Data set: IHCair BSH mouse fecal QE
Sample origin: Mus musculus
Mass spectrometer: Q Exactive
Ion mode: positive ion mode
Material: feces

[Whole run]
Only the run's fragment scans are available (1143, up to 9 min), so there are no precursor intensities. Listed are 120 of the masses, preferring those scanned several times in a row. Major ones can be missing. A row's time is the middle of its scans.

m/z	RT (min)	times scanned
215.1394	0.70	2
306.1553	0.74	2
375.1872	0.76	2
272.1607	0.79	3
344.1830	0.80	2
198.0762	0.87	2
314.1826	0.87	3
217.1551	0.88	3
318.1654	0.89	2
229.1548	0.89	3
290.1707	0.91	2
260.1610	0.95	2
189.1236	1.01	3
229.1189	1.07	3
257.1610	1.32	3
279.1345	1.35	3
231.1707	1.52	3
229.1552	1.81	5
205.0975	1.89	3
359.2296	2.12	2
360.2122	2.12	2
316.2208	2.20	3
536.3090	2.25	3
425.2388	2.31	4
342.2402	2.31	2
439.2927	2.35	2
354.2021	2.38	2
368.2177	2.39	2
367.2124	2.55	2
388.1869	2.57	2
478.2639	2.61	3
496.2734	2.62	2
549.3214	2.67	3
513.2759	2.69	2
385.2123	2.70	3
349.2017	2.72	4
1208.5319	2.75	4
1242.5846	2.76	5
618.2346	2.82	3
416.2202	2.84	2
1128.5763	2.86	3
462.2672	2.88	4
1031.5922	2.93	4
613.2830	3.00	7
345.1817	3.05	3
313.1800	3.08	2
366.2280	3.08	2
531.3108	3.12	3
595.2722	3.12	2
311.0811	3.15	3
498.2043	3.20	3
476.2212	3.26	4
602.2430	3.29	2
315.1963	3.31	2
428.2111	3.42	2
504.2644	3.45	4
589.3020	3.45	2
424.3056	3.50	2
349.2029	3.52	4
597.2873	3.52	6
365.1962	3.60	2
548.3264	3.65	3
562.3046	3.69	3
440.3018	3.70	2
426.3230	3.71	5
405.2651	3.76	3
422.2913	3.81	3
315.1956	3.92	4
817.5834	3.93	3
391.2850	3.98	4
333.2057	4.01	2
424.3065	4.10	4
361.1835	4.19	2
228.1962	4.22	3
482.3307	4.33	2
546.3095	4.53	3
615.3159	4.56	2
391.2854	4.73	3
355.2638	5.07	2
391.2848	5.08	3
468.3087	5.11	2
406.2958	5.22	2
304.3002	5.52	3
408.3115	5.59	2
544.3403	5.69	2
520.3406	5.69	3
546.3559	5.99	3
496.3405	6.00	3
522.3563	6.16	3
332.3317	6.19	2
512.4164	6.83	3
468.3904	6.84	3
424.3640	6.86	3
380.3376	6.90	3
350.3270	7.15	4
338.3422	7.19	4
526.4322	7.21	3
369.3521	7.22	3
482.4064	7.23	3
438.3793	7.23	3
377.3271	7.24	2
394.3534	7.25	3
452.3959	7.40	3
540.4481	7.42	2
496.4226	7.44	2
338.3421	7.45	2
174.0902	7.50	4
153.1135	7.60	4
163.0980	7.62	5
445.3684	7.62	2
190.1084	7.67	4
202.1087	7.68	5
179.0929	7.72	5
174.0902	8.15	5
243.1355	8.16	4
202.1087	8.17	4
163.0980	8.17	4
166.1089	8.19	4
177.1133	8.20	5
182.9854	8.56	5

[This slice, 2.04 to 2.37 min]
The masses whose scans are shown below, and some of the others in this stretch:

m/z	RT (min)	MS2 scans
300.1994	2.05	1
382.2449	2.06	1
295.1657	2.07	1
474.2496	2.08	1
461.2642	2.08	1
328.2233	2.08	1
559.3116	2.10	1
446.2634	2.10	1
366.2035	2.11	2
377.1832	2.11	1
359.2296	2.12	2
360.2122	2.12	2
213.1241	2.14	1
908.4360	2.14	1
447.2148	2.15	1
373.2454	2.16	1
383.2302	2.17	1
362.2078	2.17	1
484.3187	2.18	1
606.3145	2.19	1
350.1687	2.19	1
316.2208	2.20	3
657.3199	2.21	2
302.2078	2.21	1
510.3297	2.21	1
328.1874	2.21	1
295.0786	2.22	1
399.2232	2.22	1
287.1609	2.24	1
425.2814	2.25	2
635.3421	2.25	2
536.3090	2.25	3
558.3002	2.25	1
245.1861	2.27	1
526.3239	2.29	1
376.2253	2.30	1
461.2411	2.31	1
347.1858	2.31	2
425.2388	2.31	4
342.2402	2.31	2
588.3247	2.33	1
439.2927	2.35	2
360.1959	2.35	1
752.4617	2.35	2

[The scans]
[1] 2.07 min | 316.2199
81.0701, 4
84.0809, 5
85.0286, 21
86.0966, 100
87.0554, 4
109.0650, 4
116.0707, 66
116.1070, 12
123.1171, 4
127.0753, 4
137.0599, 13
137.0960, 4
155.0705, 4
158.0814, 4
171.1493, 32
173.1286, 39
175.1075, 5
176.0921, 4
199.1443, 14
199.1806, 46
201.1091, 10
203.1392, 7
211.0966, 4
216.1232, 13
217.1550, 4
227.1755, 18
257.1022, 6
Small ions: 116.1070 C6H14NO+, 116.0707 C5H10NO2+, 86.0966 C5H12N+, 85.0286 C4H5O2+, 84.0809 C5H10N+.

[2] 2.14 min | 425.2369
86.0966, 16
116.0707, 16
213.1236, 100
Possibly a dimer of the ion at 213.1236. Small ions: 116.0707 C5H10NO2+, 86.0966 C5H12N+.

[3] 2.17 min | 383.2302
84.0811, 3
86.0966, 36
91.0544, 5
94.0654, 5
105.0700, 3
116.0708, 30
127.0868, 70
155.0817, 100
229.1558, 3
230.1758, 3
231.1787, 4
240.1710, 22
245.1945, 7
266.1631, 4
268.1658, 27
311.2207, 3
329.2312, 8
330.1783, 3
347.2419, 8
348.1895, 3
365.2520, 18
Likely formula C18H30N4O5 ([M+H]+, ion C18H31N4O5+). (p = 0.93).
Candidates for C18H30N4O5 [M+H]+, with the chance of each: 18% CCC(C)C(NC(=O)C1CCCN1C(=O)CN)C(=O)N1CCCC1C(=O)O; 8% CC(C)CC(NC(=O)C1CCCN1C(=O)CN)C(=O)N1CCCC1C(=O)O (in silico); 74% not listed
Peaks: 86.0966 = C5H12N+; 91.0544 = C7H7+; 94.0654 = C6H8N+; 116.0708 = C5H10NO2+; 127.0868 = C6H11N2O+; 155.0817 = C7H11N2O2+; 240.1710 = C12H22N3O2+ (loss of C6H9NO3); 268.1658 = C13H22N3O3+ (loss of C5H9NO2)

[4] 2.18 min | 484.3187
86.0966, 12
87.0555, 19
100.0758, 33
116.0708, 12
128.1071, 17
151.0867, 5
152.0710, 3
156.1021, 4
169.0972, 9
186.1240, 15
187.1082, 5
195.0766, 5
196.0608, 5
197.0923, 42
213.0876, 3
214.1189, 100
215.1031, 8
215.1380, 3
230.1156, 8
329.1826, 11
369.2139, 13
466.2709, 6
Small ions: 169.0972 C8H13N2O2+, 151.0867 C8H11N2O+, 128.1071 C7H14NO+, 116.0708 C5H10NO2+, 100.0758 C5H10NO+, 87.0555 C3H7N2O+, 86.0966 C5H12N+.

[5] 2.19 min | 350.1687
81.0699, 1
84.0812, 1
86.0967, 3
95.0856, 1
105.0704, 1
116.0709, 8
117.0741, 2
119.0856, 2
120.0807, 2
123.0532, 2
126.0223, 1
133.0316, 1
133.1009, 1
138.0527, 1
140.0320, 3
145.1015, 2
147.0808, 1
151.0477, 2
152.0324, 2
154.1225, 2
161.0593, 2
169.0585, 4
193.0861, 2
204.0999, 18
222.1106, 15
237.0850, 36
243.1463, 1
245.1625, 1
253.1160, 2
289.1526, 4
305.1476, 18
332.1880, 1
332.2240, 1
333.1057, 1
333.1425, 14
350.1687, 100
Tentative composition C15H25N3NaO5+. (p = 0.79).
Peaks: 86.0967 = C5H12N+; 116.0709 = C5H10NO2+; 119.0856 = C9H11+; 120.0807 = C8H10N+; 123.0532 = C4H8N2NaO+; 140.0320 = C4H7NNaO3+; 145.1015 = C11H13+; 151.0477 = C5H8N2NaO2+ (loss of C10H17NO3); 152.0324 = C5H7NNaO3+ (loss of C10H18N2O2); 154.1225 = C9H16NO+ (loss of C6H9N2NaO4); 161.0593 = C10H9O2+; 169.0585 = C5H10N2NaO3+ (loss of C10H15NO2); 193.0861 = C11H13O3+ (loss of C4H12N3NaO2); 204.0999 = C10H15NNaO2+ (loss of C5H10N2O3); 222.1106 = C10H17NNaO3+ (loss of C5H8N2O2); 237.0850 = C9H14N2NaO4+ (loss of C6H11NO); 253.1160 = C10H18N2NaO4+ (loss of C5H7NO); 289.1526 = C14H22N2NaO3+ (loss of CH3NO2); 305.1476 = C14H22N2NaO4+ (loss of CH3NO); 333.1425 = C15H22N2NaO5+ (loss of NH3); 350.1687 = C15H25N3NaO5+ precursor

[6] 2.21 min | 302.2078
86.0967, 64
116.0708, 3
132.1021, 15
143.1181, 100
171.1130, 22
Likely formula C14H27N3O4 ([M+H]+, ion C14H28N3O4+). (p = 0.99).
Candidates for C14H27N3O4 [M+H]+, with the chance of each: 17% Gly-Ile-Ile, CCC(C)C(NC(=O)C(NC(=O)CN)C(C)CC)C(=O)O; 5% Gly-Leu-Ile, CCC(C)C(NC(=O)C(CC(C)C)NC(=O)CN)C(=O)O; 4% Gly-Ile-Leu, CCC(C)C(NC(=O)CN)C(=O)NC(CC(C)C)C(=O)O; 74% not listed
Peaks: 86.0967 = C5H12N+; 132.1021 = C6H14NO2+ (loss of C8H14N2O2); 143.1181 = C7H15N2O+ (loss of C7H13NO3); 171.1130 = C8H15N2O2+ (loss of C6H13NO2)

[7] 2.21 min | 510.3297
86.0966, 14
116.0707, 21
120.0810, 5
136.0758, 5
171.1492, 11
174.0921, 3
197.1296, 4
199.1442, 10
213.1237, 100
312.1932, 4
Likely formula C25H43N5O6 ([M+H]+, ion C25H44N5O6+). (p = 0.94). Likely class: Polypeptides.
Candidates for C25H43N5O6 [M+H]+, with the chance of each: 49% CC(C)C(N)C(=O)NC(C(=O)NC(C(=O)N1CCCC1C(=O)N1CCCC1C(=O)O)C(C)C)C(C)C; 3% CC(C)C(N)C(=O)NC(C(=O)N1CCCC1C(=O)NC(C(=O)N1CCCC1C(=O)O)C(C)C)C(C)C; 48% not listed
Peaks: 86.0966 = C5H12N+; 116.0707 = C5H10NO2+; 120.0810 = C8H10N+; 136.0758 = C8H10NO+; 171.1492 = C9H19N2O+; 197.1296 = C10H17N2O2+; 199.1442 = C10H19N2O2+; 213.1237 = C10H17N2O3+

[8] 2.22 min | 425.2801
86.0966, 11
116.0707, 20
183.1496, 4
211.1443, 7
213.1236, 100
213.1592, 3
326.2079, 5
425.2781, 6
Best formula C26H36N2O3 as [M+H]+; not identified further.
Peaks: 86.0966 = C5H12N+; 116.0707 = C5H10NO2+; 211.1443 = C11H19N2O2+; 213.1236 = C10H17N2O3+; 425.2781 = C26H37N2O3+ precursor

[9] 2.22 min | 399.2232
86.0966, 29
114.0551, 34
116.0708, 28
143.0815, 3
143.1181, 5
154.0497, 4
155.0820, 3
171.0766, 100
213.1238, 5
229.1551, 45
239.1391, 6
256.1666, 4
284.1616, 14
Likely formula C18H30N4O6 ([M+H]+, ion C18H31N4O6+). (p = 0.99).
Peaks: 86.0966 = C5H12N+; 114.0551 = C5H8NO2+; 116.0708 = C5H10NO2+; 143.1181 = C7H15N2O+; 171.0766 = C7H11N2O3+; 213.1238 = C10H17N2O3+ (loss of C8H14N2O3); 229.1551 = C11H21N2O3+ (loss of C7H10N2O3); 239.1391 = C12H19N2O3+ (loss of C6H12N2O3); 256.1666 = C12H22N3O3+ (loss of C6H9NO3); 284.1616 = C13H22N3O4+ (loss of C5H9NO2)

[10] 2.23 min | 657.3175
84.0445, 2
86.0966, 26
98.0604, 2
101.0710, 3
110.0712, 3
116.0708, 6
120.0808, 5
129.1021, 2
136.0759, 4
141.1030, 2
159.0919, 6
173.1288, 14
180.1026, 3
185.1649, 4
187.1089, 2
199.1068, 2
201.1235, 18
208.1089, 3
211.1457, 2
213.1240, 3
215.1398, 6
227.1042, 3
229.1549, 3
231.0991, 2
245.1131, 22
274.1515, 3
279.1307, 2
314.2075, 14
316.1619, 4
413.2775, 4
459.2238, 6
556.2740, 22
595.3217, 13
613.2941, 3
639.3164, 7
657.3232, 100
Small ions: 173.1288 C8H17N2O2+, 159.0919 C10H11N2+, 141.1030 C7H13N2O+, 136.0759 C8H10NO+, 129.1021 C6H13N2O+, 120.0808 C8H10N+, 116.0708 C5H10NO2+, 110.0712 C5H8N3+, 101.0710 C4H9N2O+, 98.0604 C5H8NO+, 86.0966 C5H12N+, 84.0445 C4H6NO+.

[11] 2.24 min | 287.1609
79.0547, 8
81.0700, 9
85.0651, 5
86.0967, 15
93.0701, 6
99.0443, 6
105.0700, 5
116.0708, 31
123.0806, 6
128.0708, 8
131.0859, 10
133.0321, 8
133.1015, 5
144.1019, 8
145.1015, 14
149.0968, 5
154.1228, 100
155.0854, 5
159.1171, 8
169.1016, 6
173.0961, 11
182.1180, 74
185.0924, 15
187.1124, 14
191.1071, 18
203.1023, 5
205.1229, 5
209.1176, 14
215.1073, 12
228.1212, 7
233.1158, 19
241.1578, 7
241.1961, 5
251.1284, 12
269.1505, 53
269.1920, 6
Formula only (level 4): C13H22N2O5, [M+H]+.
Peaks: 79.0547 = C6H7+; 81.0700 = C6H9+; 85.0651 = C5H9O+; 86.0967 = C5H12N+; 93.0701 = C7H9+ (loss of C6H14N2O5); 99.0443 = C5H7O2+ (loss of C8H16N2O3); 105.0700 = C8H9+ (loss of C5H14N2O5); 116.0708 = C5H10NO2+ (loss of C8H13NO3); 123.0806 = C8H11O+ (loss of C5H12N2O4); 128.0708 = C6H10NO2+ (loss of C7H13NO3); 131.0859 = C10H11+; 133.1015 = C10H13+ (loss of C3H10N2O5); 144.1019 = C7H14NO2+ (loss of C6H9NO3); 145.1015 = C11H13+; 149.0968 = C10H13O+ (loss of C3H10N2O4); 154.1228 = C9H16NO+ (loss of C4H7NO4); 155.0854 = C12H11+; 159.1171 = C12H15+; 173.0961 = C12H13O+; 182.1180 = C10H16NO2+ (loss of C3H7NO3); 185.0924 = C8H13N2O3+ (loss of C5H10O2); 191.1071 = C12H15O2+; 203.1023 = C8H15N2O4+ (loss of C5H8O); 209.1176 = C12H17O3+ (loss of CH6N2O2); 269.1505 = C13H21N2O4+ (loss of H2O)

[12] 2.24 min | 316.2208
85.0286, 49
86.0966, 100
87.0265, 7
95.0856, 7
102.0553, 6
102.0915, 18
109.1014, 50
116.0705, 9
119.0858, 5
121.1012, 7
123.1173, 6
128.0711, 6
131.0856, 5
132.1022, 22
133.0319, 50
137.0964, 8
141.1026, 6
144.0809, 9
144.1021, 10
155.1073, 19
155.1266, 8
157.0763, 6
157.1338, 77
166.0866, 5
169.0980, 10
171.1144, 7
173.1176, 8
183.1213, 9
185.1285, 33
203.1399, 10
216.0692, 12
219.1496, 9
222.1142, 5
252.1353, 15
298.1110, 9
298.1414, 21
Small ions: 132.1022 C6H14NO2+, 116.0705 C5H10NO2+, 109.1014 C8H13+, 102.0915 C5H12NO+, 102.0553 C4H8NO2+, 95.0856 C7H11+, 86.0966 C5H12N+, 85.0286 C4H5O2+.

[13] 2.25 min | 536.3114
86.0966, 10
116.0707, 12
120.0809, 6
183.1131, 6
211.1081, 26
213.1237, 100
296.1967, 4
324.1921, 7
Small ions: 120.0809 C8H10N+, 116.0707 C5H10NO2+, 86.0966 C5H12N+.

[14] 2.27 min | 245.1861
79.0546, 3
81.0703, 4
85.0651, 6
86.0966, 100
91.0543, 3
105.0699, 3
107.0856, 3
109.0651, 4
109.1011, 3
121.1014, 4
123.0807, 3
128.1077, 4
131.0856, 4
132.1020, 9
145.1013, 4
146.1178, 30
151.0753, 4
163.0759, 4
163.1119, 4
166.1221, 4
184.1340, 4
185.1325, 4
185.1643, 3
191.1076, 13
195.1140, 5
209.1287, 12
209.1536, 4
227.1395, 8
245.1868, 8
Likely formula C12H24N2O3 ([M+H]+, ion C12H25N2O3+). (p = 0.80). Likely class: Carboxylic acids and derivatives.
Peaks: 85.0651 = C5H9O+ (loss of C7H16N2O2); 86.0966 = C5H12N+ (loss of C7H13NO3); 131.0856 = C10H11+; 132.1020 = C6H14NO2+ (loss of C6H11NO); 146.1178 = C7H16NO2+ (loss of C5H9NO); 163.1119 = C11H15O+; 184.1340 = C10H18NO2+ (loss of C2H7NO); 245.1868 = C12H25N2O3+ precursor

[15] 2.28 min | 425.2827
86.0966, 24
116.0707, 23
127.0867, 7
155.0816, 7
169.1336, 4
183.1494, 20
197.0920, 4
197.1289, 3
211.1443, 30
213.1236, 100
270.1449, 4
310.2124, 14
Small ions: 155.0816 C7H11N2O2+, 127.0867 C6H11N2O+, 116.0707 C5H10NO2+, 86.0966 C5H12N+. Ranked ion formulas (unconfirmed): C23H41N2O3S+, score 0.13.

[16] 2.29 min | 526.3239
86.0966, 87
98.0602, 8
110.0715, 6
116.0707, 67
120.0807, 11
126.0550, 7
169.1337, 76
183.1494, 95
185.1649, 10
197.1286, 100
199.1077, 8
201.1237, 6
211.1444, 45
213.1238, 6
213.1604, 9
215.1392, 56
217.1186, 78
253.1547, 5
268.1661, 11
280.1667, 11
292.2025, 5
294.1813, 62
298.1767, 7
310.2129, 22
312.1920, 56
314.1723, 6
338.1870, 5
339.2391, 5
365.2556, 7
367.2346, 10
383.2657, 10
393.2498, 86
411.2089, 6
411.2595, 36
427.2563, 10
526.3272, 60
Likely formula C25H43N5O7 ([M+H]+, ion C25H44N5O7+). (p = 0.97).
Peaks: 86.0966 = C5H12N+; 98.0602 = C5H8NO+; 110.0715 = C5H8N3+; 116.0707 = C5H10NO2+; 120.0807 = C8H10N+; 126.0550 = C6H8NO2+; 169.1337 = C9H17N2O+; 183.1494 = C10H19N2O+; 185.1649 = C10H21N2O+; 197.1286 = C10H17N2O2+; 199.1077 = C9H15N2O3+; 201.1237 = C9H17N2O3+; 211.1444 = C11H19N2O2+; 213.1238 = C10H17N2O3+; 213.1604 = C11H21N2O2+; 215.1392 = C10H19N2O3+; 217.1186 = C9H17N2O4+; 253.1547 = C13H21N2O3+; 268.1661 = C13H22N3O3+; 280.1667 = C14H22N3O3+; 292.2025 = C16H26N3O2+; 294.1813 = C15H24N3O3+; 298.1767 = C14H24N3O4+; 310.2129 = C16H28N3O3+; 312.1920 = C15H26N3O4+; 314.1723 = C14H24N3O5+; 365.2556 = C19H33N4O3+ (loss of C6H11NO4); 367.2346 = C18H31N4O4+ (loss of C7H13NO3); 383.2657 = C19H35N4O4+ (loss of C6H9NO3); 393.2498 = C20H33N4O4+ (loss of C5H11NO3); 411.2595 = C20H35N4O5+ (loss of C5H9NO2); 427.2563 = C20H35N4O6+ (loss of C5H9NO); 526.3272 = C25H44N5O7+ precursor

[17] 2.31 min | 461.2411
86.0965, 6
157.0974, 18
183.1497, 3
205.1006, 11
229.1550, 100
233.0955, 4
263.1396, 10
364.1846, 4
Likely formula C20H36N4O6S ([M+H]+, ion C20H37N4O6S+). (p = 0.96).
Candidates for C20H36N4O6S [M+H]+, with the chance of each: 13% CCC(C)C(NC(=O)C1CCCN1C(=O)C(CCSC)NC(=O)C(N)C(C)O)C(=O)O (in silico); 6% CSCCC(NC(=O)C(N)C(C)O)C(=O)N1CCCC1C(=O)NC(CC(C)C)C(=O)O (in silico); 81% not listed
Peaks: 86.0965 = C5H12N+; 157.0974 = C7H13N2O2+; 229.1550 = C11H21N2O3+; 263.1396 = C14H19N2O3+

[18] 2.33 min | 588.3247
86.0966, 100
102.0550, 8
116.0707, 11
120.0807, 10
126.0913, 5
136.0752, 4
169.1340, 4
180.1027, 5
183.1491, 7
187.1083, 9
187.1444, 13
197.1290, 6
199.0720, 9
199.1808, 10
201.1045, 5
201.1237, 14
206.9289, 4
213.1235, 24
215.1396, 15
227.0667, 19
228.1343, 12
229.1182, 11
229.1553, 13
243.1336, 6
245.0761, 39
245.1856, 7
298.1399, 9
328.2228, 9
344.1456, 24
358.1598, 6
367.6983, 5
Tentative composition C26H46N5O10+. (p = 0.78).
Candidates for C26H45N5O10 [M+H]+, with the chance of each: 21% CCC(C)C(NC(=O)C(N)CCC(=O)O)C(=O)NC(CC(C)C)C(=O)NC(CC(=O)O)C(=O)NC(C(=O)O)C(C)C; 3% CC(C)CC(N)C(=O)NC(CC(=O)O)C(=O)NC(CCC(=O)O)C(=O)NC(CC(C)C)C(=O)NC(C(=O)O)C(C)C (in silico); 76% not listed
Peaks: 86.0966 = C5H12N+; 102.0550 = C4H8NO2+; 116.0707 = C5H10NO2+; 120.0807 = C8H10N+; 126.0913 = C7H12NO+; 136.0752 = C8H10NO+; 169.1340 = C9H17N2O+; 180.1027 = C10H14NO2+; 183.1491 = C10H19N2O+; 187.1083 = C8H15N2O3+; 187.1444 = C9H19N2O2+; 197.1290 = C10H17N2O2+; 199.0720 = C8H11N2O4+; 199.1808 = C11H23N2O+; 201.1237 = C9H17N2O3+; 213.1235 = C10H17N2O3+; 215.1396 = C10H19N2O3+; 227.0667 = C9H11N2O5+; 228.1343 = C10H18N3O3+; 229.1182 = C10H17N2O4+; 229.1553 = C11H21N2O3+; 243.1336 = C11H19N2O4+; 245.1856 = C12H25N2O3+; 298.1399 = C13H20N3O5+; 328.2228 = C16H30N3O4+; 344.1456 = C14H22N3O7+; 358.1598 = C15H24N3O7+

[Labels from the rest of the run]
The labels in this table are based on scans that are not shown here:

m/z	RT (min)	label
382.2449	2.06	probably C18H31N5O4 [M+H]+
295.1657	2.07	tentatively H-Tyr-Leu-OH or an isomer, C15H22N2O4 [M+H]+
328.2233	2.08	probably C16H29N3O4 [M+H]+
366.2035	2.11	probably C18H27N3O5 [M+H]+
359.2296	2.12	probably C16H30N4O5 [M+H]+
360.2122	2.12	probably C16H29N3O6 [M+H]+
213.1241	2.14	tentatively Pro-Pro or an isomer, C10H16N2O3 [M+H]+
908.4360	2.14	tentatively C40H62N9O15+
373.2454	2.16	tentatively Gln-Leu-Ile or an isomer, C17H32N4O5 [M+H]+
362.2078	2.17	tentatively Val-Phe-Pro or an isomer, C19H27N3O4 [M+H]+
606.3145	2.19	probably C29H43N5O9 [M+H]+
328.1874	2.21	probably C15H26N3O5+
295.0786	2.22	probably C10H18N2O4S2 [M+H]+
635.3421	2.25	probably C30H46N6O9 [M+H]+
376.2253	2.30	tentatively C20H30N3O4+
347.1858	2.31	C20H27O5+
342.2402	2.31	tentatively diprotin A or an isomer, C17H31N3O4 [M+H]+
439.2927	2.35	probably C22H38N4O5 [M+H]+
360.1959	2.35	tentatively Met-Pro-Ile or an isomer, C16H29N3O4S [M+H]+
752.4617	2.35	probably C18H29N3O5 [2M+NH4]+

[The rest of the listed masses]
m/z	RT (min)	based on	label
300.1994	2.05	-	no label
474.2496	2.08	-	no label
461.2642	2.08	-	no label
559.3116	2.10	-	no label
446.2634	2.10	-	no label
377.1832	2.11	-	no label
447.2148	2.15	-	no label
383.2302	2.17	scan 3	probably C18H30N4O5 [M+H]+
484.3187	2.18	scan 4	no label
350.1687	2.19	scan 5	tentatively C15H25N3NaO5+
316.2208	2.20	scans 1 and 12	no label
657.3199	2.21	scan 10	no label
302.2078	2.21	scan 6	probably C14H27N3O4 [M+H]+
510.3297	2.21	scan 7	probably C25H43N5O6 [M+H]+
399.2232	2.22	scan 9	probably C18H30N4O6 [M+H]+
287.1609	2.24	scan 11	probably C13H22N2O5 [M+H]+
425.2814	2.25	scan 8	probably C26H36N2O3 [M+H]+
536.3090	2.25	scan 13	no label
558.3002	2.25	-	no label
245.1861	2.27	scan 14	probably C12H24N2O3 [M+H]+
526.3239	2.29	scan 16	probably C25H43N5O7 [M+H]+
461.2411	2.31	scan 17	probably C20H36N4O6S [M+H]+
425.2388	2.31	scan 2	no label
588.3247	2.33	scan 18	tentatively C26H46N5O10+